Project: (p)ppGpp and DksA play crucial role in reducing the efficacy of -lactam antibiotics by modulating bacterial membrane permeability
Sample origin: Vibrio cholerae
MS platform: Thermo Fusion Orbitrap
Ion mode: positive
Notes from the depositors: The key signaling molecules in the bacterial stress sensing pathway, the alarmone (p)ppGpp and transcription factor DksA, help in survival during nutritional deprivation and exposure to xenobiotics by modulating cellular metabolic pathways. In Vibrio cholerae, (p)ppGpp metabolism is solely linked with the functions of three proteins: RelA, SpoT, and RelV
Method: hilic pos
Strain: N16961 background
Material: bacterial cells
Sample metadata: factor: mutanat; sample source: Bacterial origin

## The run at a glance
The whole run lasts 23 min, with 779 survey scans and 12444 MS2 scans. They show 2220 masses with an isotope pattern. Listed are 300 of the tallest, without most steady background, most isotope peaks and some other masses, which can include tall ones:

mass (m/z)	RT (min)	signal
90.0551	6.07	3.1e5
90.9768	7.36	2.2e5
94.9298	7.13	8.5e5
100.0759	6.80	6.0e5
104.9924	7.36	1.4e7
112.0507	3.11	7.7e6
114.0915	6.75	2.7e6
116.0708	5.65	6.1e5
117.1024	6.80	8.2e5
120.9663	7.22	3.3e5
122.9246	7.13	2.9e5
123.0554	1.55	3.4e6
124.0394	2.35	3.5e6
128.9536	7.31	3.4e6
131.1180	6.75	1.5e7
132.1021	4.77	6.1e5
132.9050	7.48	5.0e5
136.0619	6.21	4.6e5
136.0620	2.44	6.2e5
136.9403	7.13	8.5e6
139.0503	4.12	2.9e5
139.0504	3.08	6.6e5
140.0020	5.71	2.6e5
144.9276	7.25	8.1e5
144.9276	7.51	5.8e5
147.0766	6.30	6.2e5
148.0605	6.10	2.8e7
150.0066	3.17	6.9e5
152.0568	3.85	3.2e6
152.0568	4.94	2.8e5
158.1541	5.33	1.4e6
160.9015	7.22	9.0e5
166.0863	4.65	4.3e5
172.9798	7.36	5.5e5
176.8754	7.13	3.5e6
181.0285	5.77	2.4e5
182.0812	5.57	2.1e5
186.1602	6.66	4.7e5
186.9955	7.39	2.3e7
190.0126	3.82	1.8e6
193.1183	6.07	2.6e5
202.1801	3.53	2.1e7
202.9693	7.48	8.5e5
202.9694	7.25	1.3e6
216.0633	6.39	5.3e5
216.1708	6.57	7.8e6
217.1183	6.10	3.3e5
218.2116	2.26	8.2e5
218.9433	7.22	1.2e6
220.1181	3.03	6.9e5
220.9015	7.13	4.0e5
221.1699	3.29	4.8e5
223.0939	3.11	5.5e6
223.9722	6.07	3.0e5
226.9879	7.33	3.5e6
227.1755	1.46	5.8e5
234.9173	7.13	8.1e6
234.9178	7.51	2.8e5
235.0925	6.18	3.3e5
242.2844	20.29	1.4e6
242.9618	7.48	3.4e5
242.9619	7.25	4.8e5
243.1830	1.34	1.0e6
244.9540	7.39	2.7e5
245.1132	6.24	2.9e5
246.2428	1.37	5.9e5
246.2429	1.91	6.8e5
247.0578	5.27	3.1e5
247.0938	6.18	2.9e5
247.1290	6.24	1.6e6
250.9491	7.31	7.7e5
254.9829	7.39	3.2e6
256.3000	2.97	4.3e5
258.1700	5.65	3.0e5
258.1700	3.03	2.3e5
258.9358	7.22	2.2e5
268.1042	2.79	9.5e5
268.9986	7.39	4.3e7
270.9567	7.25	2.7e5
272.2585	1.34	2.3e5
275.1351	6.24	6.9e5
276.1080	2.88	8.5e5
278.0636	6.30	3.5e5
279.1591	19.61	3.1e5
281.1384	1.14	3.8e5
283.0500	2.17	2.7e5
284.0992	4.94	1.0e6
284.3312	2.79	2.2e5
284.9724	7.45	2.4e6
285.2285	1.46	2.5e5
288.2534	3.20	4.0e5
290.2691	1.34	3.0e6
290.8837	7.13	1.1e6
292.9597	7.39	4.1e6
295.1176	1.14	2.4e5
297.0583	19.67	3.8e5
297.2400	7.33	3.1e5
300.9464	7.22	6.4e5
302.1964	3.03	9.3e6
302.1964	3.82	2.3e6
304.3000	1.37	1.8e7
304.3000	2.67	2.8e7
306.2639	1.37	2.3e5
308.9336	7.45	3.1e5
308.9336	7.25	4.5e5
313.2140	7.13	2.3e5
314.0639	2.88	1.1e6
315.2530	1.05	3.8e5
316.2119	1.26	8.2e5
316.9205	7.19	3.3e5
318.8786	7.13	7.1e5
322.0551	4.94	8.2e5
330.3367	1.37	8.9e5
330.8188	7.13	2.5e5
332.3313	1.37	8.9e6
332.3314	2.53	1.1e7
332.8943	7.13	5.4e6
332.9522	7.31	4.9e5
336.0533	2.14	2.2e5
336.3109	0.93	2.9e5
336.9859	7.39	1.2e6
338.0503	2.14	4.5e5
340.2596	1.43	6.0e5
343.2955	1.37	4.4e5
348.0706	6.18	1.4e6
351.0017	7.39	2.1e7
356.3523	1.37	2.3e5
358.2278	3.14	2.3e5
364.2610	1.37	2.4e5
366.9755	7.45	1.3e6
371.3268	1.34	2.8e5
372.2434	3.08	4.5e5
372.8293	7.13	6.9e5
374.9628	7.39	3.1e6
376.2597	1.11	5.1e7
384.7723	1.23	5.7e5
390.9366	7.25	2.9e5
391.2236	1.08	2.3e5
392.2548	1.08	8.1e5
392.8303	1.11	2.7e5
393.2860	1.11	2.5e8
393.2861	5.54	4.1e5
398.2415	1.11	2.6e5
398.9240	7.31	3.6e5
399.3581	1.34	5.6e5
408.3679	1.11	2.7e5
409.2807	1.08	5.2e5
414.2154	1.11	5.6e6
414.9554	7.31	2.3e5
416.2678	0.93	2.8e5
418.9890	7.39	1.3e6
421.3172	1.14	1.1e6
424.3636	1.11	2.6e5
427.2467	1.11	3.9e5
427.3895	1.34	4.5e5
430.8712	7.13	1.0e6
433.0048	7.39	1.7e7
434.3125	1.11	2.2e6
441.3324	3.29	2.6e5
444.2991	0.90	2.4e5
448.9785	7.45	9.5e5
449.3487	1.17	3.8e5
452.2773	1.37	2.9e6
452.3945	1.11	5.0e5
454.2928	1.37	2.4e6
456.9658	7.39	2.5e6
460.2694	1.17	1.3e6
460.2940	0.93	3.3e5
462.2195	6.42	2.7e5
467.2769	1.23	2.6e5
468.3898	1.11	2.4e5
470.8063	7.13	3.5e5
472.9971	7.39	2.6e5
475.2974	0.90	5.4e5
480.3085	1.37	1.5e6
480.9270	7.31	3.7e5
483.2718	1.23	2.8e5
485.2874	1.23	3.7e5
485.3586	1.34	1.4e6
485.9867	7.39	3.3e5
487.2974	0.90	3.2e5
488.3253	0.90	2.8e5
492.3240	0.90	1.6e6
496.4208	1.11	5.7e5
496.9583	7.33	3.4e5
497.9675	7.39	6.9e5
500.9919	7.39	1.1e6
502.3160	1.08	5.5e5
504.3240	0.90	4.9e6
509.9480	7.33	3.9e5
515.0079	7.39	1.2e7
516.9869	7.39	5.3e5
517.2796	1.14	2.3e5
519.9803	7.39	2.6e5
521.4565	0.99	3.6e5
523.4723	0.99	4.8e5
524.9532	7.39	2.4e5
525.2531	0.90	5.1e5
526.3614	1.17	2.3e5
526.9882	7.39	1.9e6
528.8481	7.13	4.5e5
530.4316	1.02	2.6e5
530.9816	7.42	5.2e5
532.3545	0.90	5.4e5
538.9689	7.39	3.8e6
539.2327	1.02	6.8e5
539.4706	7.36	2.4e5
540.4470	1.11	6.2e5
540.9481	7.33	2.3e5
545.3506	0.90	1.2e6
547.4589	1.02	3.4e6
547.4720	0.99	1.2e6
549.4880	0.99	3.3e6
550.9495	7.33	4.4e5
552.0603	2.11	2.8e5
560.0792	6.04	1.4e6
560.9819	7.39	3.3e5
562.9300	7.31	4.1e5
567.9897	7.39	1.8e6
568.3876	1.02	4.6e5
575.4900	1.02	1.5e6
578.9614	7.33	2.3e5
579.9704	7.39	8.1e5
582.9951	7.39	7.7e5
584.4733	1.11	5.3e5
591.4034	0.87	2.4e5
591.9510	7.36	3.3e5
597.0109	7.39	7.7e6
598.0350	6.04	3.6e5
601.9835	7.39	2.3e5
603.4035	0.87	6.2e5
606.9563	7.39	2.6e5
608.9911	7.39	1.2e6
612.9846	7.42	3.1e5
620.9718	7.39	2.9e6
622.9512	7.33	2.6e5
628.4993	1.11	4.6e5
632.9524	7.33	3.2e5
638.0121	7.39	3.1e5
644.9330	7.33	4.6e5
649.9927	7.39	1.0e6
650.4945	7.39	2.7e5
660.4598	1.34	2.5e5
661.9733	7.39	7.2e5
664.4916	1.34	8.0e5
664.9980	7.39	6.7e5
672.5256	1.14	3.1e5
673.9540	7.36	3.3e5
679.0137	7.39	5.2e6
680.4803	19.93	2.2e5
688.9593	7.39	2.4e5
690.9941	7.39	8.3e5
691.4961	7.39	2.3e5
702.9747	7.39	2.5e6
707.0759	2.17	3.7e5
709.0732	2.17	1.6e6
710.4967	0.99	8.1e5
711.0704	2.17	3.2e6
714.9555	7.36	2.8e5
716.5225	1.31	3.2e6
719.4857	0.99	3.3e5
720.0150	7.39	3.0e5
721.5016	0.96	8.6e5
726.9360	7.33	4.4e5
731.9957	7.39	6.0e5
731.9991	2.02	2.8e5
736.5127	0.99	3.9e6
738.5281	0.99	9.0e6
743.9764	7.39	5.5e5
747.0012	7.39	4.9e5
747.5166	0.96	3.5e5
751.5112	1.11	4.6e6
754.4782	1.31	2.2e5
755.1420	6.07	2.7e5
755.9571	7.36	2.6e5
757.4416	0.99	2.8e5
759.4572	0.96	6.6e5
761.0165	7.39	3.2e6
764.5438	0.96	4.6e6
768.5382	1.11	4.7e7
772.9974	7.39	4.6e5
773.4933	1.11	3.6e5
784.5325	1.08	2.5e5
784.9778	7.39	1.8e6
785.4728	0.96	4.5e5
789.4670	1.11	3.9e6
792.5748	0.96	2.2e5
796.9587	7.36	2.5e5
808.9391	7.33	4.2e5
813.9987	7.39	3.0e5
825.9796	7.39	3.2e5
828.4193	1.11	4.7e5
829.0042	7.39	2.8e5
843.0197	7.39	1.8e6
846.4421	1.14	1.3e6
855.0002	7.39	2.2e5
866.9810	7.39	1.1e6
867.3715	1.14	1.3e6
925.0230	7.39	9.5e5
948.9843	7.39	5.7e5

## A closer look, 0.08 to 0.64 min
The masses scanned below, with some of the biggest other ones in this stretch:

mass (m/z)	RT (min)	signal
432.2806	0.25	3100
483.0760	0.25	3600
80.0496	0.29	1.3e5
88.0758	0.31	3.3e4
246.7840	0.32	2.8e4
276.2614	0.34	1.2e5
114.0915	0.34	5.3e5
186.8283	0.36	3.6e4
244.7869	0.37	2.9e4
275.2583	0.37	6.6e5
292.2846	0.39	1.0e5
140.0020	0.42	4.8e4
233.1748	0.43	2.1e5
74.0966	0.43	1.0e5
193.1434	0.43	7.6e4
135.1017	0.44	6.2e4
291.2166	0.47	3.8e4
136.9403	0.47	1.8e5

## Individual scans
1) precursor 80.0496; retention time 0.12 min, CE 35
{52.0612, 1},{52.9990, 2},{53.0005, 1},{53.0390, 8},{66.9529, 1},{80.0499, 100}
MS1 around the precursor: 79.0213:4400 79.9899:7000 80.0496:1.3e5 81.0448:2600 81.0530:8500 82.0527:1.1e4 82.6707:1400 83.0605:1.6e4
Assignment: Composition C5H6N+; not identified further. Estimated probability 1.00.
Peaks: 53.0390: C4H5+ loss of HCN | 80.0499: C5H6N+ precursor

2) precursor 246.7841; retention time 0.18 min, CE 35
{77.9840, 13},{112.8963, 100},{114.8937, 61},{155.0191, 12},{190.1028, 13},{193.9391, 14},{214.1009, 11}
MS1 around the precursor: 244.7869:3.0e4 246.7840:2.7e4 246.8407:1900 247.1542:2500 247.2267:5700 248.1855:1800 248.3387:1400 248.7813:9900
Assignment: Likely inorganic or metal-containing ion. This scan alone may not settle the call. Estimated probability 0.78.

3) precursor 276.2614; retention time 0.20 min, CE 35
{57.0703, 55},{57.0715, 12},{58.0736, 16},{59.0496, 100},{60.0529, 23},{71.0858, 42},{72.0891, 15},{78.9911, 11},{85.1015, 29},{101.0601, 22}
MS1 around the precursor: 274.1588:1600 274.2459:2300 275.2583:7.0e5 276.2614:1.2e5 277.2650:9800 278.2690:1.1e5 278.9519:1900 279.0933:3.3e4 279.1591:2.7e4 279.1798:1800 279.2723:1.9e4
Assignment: Ion C16H35O3+, likely [M+H]+ of C16H34O3; structure open. The selected precursor is its M+1 isotope peak. Estimated probability 0.91.

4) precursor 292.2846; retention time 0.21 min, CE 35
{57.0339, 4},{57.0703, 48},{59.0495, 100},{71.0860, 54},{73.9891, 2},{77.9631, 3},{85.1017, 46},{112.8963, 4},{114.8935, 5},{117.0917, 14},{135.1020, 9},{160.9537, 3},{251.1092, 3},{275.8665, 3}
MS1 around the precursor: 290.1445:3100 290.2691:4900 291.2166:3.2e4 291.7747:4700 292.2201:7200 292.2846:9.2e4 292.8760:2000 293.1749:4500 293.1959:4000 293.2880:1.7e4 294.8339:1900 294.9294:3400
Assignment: Ion C16H38NO3+, likely [M+NH4]+ of C16H34O3; structure open. Estimated probability 0.95.
Peaks: 57.0703: C4H9+ | 59.0495: C3H7O+ | 71.0860: C5H11+ | 85.1017: C6H13+ | 117.0917: C6H13O2+ | 135.1020: C6H15O3+ loss of C10H23N

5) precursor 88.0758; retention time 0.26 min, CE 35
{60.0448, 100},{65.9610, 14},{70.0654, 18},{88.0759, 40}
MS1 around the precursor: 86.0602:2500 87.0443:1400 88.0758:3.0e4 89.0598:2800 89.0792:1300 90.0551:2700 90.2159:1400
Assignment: Ion C4H10NO+, likely [M+H]+ of C4H9NO; structure open. Estimated probability 0.97.
Peaks: 60.0448: C2H6NO+ loss of C2H4 | 70.0654: C4H8N+ loss of H2O | 88.0759: C4H10NO+ precursor

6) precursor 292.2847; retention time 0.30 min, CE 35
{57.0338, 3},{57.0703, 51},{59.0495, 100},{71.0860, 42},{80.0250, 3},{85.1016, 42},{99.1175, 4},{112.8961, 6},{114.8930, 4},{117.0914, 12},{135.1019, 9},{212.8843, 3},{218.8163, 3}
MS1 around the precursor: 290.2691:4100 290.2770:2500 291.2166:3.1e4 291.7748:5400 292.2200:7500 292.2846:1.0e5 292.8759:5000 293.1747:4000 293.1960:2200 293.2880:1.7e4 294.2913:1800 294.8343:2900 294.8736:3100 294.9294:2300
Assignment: Ion C16H38NO3+, likely [M+NH4]+ of C16H34O3; structure open. Estimated probability 0.95.
Peaks: 57.0703: C4H9+ | 59.0495: C3H7O+ | 71.0860: C5H11+ | 85.1016: C6H13+ | 117.0914: C6H13O2+ | 135.1019: C6H15O3+ loss of C10H23N

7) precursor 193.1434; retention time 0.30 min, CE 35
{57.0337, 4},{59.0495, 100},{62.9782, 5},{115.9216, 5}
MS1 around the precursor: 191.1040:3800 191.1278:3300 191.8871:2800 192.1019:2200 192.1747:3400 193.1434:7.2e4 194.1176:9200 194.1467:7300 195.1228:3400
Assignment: Ion C9H21O4+, likely [M+H]+ of C9H20O4; structure open. Estimated probability 0.98.
Peaks: 57.0337: C3H5O+ | 59.0495: C3H7O+ loss of C6H14O3
Candidates for C9H20O4 [M+H]+, with the chance of each: 2-[2-(2-hydroxypropoxy)propoxy]propan-1-ol, CC(O)COC(C)COC(C)CO: 0.13 | 3-[3-(3-hydroxypropoxy)propoxy]propan-1-ol, OCCCOCCCOCCCO: 0.10 | not listed: 0.77

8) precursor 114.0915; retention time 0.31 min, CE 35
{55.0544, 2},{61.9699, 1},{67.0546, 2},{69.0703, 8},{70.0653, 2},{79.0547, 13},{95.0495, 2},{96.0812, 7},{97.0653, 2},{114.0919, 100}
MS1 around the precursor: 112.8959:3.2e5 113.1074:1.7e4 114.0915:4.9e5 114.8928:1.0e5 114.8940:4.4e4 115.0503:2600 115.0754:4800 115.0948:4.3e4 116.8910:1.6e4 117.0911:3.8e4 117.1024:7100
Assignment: Composition C6H12NO+; not identified further. Estimated probability 1.00.
Peaks: 55.0544: C4H7+ loss of C2H5NO | 67.0546: C5H7+ loss of CH5NO | 69.0703: C5H9+ loss of CH3NO | 70.0653: C4H8N+ loss of C2H4O | 79.0547: C6H7+ loss of H2O + NH3 | 96.0812: C6H10N+ loss of H2O | 97.0653: C6H9O+ loss of NH3 | 114.0919: C6H12NO+ precursor

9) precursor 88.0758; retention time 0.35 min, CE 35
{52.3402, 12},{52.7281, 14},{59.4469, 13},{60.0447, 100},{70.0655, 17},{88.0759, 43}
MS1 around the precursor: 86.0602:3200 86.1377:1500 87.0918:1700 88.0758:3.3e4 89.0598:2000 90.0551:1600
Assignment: Ion C4H10NO+, likely [M+H]+ of C4H9NO; structure open. Estimated probability 0.78.
Peaks: 60.0447: C2H6NO+ loss of C2H4 | 70.0655: C4H8N+ loss of H2O | 88.0759: C4H10NO+ precursor
Candidates for C4H9NO [M+H]+, with the chance of each: N-ethylacetamide, CCNC(C)=O: 0.27 | Butyramide, CCCC(N)=O: 0.08 | not listed: 0.65

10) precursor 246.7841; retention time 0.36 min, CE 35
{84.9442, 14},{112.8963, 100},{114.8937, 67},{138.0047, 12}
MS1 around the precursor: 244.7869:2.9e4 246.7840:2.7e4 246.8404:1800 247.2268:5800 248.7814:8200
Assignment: Likely inorganic or metal-containing ion. This scan alone may not settle the call. Estimated probability 0.78.

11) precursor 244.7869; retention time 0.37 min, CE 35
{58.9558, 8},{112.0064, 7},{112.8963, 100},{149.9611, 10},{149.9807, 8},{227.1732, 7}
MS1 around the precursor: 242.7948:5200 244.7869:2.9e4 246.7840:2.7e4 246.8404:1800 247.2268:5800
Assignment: Likely inorganic or metal-containing ion. This scan alone may not settle the call. Estimated probability 0.78.

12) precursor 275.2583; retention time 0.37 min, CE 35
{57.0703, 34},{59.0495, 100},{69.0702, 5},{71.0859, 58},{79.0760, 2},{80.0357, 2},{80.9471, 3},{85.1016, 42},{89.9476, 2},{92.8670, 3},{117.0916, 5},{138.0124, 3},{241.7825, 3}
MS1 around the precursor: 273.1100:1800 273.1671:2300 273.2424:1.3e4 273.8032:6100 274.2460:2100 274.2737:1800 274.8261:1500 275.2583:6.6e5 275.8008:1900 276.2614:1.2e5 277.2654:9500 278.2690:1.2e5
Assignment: Ion C16H35O3+, likely [M+H]+ of C16H34O3; structure open. Estimated probability 0.99.
Peaks: 57.0703: C4H9+ | 59.0495: C3H7O+ | 69.0702: C5H9+ | 71.0859: C5H11+ | 85.1016: C6H13+ loss of C10H22O3 | 117.0916: C6H13O2+ loss of C10H22O
Candidates for C16H34O3 [M+H]+, with the chance of each: 1-(1-decoxypropan-2-yloxy)propan-2-ol, CCCCCCCCCCOCC(C)OCC(C)O: 0.11 | CC(C)CCCC(C)CCOCC(C)OCC(C)O (in silico): 0.08 | not listed: 0.81

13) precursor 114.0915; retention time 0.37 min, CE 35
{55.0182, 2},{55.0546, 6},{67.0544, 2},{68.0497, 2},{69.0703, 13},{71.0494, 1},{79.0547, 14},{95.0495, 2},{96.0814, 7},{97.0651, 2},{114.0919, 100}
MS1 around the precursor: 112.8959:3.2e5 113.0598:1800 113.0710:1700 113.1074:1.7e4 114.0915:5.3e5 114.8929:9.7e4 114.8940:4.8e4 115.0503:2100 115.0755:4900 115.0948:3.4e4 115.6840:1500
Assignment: Composition C6H12NO+; not identified further. Estimated probability 1.00.
Peaks: 55.0182: C3H3O+ loss of C3H9N | 55.0546: C4H7+ loss of C2H5NO | 67.0544: C5H7+ loss of CH5NO | 68.0497: C4H6N+ loss of C2H6O | 69.0703: C5H9+ loss of CH3NO | 71.0494: C4H7O+ loss of C2H5N | 79.0547: C6H7+ loss of H2O + NH3 | 96.0814: C6H10N+ loss of H2O | 97.0651: C6H9O+ loss of NH3 | 114.0919: C6H12NO+ precursor

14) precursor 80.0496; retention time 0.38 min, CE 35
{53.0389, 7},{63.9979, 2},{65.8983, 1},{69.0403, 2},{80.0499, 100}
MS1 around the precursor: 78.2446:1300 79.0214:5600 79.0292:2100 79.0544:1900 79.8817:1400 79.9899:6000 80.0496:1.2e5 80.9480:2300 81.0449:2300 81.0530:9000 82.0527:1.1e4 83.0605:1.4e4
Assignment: Composition C5H6N+; not identified further. Estimated probability 1.00.
Peaks: 53.0389: C4H5+ loss of HCN | 80.0499: C5H6N+ precursor

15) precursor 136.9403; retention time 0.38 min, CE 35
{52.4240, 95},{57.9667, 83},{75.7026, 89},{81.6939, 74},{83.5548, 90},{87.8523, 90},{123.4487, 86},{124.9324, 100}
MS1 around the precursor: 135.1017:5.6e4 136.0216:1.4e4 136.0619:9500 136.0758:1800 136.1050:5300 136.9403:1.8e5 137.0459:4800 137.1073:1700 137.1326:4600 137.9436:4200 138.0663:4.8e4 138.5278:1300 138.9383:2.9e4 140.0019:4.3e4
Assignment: Likely inorganic or metal-containing ion. This scan alone may not settle the call. Estimated probability 0.78.

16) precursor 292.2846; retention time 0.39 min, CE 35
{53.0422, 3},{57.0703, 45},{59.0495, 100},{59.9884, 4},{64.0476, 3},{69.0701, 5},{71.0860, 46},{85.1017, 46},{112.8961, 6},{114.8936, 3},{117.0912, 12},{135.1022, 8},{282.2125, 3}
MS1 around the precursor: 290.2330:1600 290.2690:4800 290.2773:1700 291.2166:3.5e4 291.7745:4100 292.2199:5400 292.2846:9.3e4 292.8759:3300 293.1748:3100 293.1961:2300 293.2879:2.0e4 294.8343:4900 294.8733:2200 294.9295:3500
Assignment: Ion C16H38NO3+, likely [M+NH4]+ of C16H34O3; structure open. Estimated probability 0.95.
Peaks: 57.0703: C4H9+ | 59.0495: C3H7O+ | 69.0701: C5H9+ | 71.0860: C5H11+ | 85.1017: C6H13+ | 117.0912: C6H13O2+ | 135.1022: C6H15O3+ loss of C10H23N

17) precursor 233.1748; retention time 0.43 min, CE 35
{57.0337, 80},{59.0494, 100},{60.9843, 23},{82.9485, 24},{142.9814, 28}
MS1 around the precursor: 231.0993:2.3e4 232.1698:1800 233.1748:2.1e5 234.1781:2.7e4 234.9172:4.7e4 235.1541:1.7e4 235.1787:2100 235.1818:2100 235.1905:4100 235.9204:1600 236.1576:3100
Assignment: Composition C12H25O4+; not identified further. Estimated probability 0.96.
Peaks: 57.0337: C3H5O+ loss of C9H20O3 | 59.0494: C3H7O+ loss of C9H18O3
Candidates, with the chance of each: Tetrapropylene glycol, CC(O)COC(C)COC(C)COC(C)CO as [M+H-H2O]+: 0.28 | 3-[3-(3-prop-2-enoxypropoxy)propoxy]propan-1-ol, C=CCOCCCOCCCOCCCO as [M+H]+: 0.05 | not listed: 0.67

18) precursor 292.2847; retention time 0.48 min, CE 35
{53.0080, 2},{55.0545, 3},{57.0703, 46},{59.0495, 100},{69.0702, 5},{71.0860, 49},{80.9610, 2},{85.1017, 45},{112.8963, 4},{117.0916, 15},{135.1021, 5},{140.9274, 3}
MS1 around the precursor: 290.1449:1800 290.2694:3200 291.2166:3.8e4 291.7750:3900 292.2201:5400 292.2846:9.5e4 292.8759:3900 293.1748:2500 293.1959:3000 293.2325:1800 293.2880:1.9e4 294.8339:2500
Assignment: Ion C16H38NO3+, likely [M+NH4]+ of C16H34O3; structure open. Estimated probability 0.95.
Peaks: 57.0703: C4H9+ | 59.0495: C3H7O+ | 69.0702: C5H9+ | 71.0860: C5H11+ | 85.1017: C6H13+ | 117.0916: C6H13O2+ | 135.1021: C6H15O3+ loss of C10H23N

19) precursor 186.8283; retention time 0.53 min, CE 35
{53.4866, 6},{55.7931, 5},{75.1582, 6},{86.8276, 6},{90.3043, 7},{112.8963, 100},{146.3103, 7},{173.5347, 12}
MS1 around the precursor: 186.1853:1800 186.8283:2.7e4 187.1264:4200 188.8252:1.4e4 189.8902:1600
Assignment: Likely inorganic or metal-containing ion. This scan alone may not settle the call. Estimated probability 0.78.

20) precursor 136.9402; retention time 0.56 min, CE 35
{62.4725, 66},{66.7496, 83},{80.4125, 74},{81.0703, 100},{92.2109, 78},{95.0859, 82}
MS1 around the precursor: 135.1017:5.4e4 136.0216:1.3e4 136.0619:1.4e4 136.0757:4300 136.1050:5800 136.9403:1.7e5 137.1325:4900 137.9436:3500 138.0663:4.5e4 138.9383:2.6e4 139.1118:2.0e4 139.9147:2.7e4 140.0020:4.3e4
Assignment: Likely inorganic or metal-containing ion. This scan alone may not settle the call. Estimated probability 0.78.

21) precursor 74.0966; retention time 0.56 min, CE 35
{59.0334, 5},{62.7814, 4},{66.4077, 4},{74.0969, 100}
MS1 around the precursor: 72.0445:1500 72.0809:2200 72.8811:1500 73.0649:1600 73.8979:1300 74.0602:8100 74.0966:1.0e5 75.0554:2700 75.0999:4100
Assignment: Composition C4H12N+; not identified further. Possibly formed in the source.

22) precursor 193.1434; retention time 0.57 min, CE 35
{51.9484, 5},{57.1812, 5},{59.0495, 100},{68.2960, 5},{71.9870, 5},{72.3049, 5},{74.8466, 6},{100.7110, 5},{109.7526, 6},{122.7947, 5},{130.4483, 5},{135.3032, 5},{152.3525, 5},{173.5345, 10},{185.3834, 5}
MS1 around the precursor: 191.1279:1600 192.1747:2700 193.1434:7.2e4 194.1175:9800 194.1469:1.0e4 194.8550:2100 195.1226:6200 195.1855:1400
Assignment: Ion C9H21O4+, likely [M+H]+ of C9H20O4; structure open. Estimated probability 0.72.
Peaks: 59.0495: C3H7O+ loss of C6H14O3

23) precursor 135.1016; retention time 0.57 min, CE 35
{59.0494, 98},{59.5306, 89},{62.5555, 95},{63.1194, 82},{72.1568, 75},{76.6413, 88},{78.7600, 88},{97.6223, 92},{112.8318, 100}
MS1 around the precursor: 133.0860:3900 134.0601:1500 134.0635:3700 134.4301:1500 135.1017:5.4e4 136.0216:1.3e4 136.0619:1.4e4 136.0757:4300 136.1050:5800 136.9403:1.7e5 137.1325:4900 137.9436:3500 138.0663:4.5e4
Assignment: Composition C6H15O3+; not identified further. This scan alone may not settle the call. Some main peaks are unassigned, so the spectrum may be mixed.

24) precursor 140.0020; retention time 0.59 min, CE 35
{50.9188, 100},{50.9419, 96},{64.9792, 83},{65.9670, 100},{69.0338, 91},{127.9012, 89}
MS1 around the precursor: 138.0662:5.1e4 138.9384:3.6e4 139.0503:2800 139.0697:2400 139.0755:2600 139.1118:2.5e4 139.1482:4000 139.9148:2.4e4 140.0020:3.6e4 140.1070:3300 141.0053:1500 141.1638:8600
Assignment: Likely inorganic or metal-containing ion. Estimated probability 0.65.

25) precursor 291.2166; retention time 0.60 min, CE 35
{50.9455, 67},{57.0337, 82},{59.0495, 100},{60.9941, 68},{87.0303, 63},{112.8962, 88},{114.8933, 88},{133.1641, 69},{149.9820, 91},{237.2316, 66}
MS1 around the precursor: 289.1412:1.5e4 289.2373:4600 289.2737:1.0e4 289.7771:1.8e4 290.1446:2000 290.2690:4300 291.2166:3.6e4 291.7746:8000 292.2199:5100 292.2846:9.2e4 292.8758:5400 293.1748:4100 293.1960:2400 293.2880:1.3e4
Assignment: Best ion formula, uncertain: C15H31O5+. Some main peaks are unassigned, so the spectrum may be mixed.

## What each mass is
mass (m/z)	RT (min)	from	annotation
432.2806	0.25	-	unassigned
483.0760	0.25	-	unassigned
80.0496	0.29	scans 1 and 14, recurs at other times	C5H6N+ (perhaps background, or a peak's tail)
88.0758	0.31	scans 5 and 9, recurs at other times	probably C4H9NO [M+H]+ (perhaps background, or a peak's tail)
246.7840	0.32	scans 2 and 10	probably an inorganic or metal-containing ion
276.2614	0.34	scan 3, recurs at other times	perhaps an isotope peak of C16H35O3+ (perhaps background, or a peak's tail)
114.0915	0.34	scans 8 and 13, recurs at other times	C6H12NO+ (perhaps background, or a peak's tail)
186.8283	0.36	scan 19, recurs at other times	probably an inorganic or metal-containing ion (perhaps background, or a peak's tail)
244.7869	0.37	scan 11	probably an inorganic or metal-containing ion
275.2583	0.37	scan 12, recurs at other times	probably C16H34O3 [M+H]+ (perhaps background, or a peak's tail)
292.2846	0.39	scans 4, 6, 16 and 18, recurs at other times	probably C16H34O3 [M+NH4]+ (perhaps background, or a peak's tail)
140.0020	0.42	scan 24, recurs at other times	probably an inorganic or metal-containing ion (perhaps background, or a peak's tail)
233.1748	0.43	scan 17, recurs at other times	C12H25O4+ (perhaps background, or a peak's tail)
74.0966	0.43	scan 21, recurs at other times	probably C4H12N+ (perhaps background, or a peak's tail)
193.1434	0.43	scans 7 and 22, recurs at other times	probably C9H20O4 [M+H]+ (perhaps background, or a peak's tail)
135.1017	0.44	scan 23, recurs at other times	probably C6H15O3+ (the spectrum may be mixed) (perhaps background, or a peak's tail)
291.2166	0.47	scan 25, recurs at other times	tentatively C15H31O5+ (the spectrum may be mixed) (perhaps background, or a peak's tail)
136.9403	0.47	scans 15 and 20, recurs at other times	probably an inorganic or metal-containing ion (perhaps background, or a peak's tail)